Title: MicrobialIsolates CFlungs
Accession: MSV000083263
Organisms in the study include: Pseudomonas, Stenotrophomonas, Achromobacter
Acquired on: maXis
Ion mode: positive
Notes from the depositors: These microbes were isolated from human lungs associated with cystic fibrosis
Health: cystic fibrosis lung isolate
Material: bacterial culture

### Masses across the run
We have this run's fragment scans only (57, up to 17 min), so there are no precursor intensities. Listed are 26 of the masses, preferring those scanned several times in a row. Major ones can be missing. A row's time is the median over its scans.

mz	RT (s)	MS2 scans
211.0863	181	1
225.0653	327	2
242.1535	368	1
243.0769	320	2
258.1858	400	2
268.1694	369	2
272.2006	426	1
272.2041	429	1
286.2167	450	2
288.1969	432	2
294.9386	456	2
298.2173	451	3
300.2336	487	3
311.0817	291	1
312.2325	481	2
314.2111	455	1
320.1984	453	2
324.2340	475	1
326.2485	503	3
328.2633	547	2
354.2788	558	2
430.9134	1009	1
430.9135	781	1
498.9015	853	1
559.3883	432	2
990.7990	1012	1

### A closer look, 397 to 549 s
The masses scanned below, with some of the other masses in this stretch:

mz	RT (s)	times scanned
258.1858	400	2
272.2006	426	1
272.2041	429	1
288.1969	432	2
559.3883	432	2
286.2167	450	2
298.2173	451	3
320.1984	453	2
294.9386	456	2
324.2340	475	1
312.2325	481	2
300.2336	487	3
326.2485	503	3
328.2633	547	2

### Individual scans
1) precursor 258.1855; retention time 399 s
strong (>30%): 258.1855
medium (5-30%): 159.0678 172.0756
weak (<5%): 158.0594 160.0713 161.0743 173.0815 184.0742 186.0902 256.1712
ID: [M+H]+ of C17H23NO; best candidate, uncertain: 2-n-octyl-4-hydroxyquinoline, CCCCCCCCc1cc(=O)c2ccccc2[nH]1. Confidence 0.64. Likely class: Quinolines and derivatives.
Ranked candidates for C17H23NO [M+H]+:
2-n-octyl-4-hydroxyquinoline, CCCCCCCCc1cc(=O)c2ccccc2[nH]1: 64%
2-(6-methylheptyl)-1H-quinolin-4-one, CC(C)CCCCCc1cc(=O)c2ccccc2[nH]1: 5%
2-(4-methylheptyl)-1H-quinolin-4-one, CCCC(C)CCCc1cc(=O)c2ccccc2[nH]1: 4%
not listed: 27%
Peak assignments:
258.1855 C17H24NO+ (precursor)
186.0902 C12H12NO+
172.0756 C11H10NO+

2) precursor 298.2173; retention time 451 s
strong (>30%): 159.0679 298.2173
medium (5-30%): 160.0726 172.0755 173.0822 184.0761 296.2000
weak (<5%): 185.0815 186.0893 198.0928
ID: [M+H]+ of C20H27NO; a weak lead is CCCCCCCCC=CCc1cc(=O)c2ccccc2[nH]1 or something close to it. Confidence 0.52. Likely class: Quinolines and derivatives.
Peak assignments:
298.2173 C20H28NO+ (precursor)
198.0928 C13H12NO+
186.0893 C12H12NO+
184.0761 C12H10NO+
172.0755 C11H10NO+

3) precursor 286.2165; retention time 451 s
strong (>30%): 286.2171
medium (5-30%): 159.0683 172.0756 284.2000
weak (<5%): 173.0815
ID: [M+H]+ of C19H27NO; a weak lead is 2-Decyl-1H-quinolin-4-one, CCCCCCCCCCc1cc(=O)c2ccccc2[nH]1 or something close to it. Confidence 0.53. Likely class: Quinolines and derivatives.
Peak assignments:
286.2171 C19H28NO+ (precursor)
172.0756 C11H10NO+

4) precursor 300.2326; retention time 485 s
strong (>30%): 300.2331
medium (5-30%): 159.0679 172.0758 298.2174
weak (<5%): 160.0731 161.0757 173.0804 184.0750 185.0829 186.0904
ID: Composition C20H30NO+; not identified further.

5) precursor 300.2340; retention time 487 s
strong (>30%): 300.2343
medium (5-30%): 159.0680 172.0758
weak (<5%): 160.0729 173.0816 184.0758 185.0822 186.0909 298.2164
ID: [M+H]+ of C20H29NO; a weak lead is 2-Undecyl-4(1H)-quinolinone, CCCCCCCCCCCc1cc(=O)c2ccccc2[nH]1 or something close to it. Confidence 0.68. Likely class: Quinolines and derivatives.
Peak assignments:
300.2343 C20H30NO+ (precursor)
186.0909 C12H12NO+
172.0758 C11H10NO+

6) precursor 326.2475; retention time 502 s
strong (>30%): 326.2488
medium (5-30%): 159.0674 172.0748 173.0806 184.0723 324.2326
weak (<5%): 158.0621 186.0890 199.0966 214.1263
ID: Ion C22H32NO+, likely [M+H]+ of C22H31NO; structure open. Confidence 0.92. Likely class: Quinolines and derivatives. A better scan would help confirm this.
Peak assignments:
326.2488 C22H32NO+ (precursor)
172.0748 C11H10NO+

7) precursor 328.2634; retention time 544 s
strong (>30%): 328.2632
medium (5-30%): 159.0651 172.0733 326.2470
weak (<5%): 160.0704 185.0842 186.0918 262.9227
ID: Composition C22H34NO+; not identified further. A better scan would help confirm this.

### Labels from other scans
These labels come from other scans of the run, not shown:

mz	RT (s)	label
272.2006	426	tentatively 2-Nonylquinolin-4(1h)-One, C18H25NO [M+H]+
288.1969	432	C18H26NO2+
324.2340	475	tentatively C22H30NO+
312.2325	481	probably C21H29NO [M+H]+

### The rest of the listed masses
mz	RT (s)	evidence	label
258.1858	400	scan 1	tentatively 2-n-octyl-4-hydroxyquinoline, C17H23NO [M+H]+
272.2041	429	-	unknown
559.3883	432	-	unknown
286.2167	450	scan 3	tentatively 2-Decyl-1H-quinolin-4-one or an isomer, C19H27NO [M+H]+
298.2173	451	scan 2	tentatively CCCCCCCCC=CCc1cc(=O)c2ccccc2[nH]1 or an isomer, C20H27NO [M+H]+
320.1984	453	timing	probably [M+Na]+ of the molecule that gives 298.2173 (tentatively CCCCCCCCC=CCc1cc(=O)c2ccccc2[nH]1 or an isomer)
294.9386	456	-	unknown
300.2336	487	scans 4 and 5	tentatively 2-Undecyl-4(1H)-quinolinone or an isomer, C20H29NO [M+H]+
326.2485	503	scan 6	probably C22H31NO [M+H]+
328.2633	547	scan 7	probably C22H34NO+

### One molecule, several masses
- At 451 s, 2 masses probably come from one molecule, tentatively CCCCCCCCC=CCc1cc(=O)c2ccccc2[nH]1 or an isomer (C20H27NO): 298.2173 [M+H]+ and 320.1984 [M+Na]+.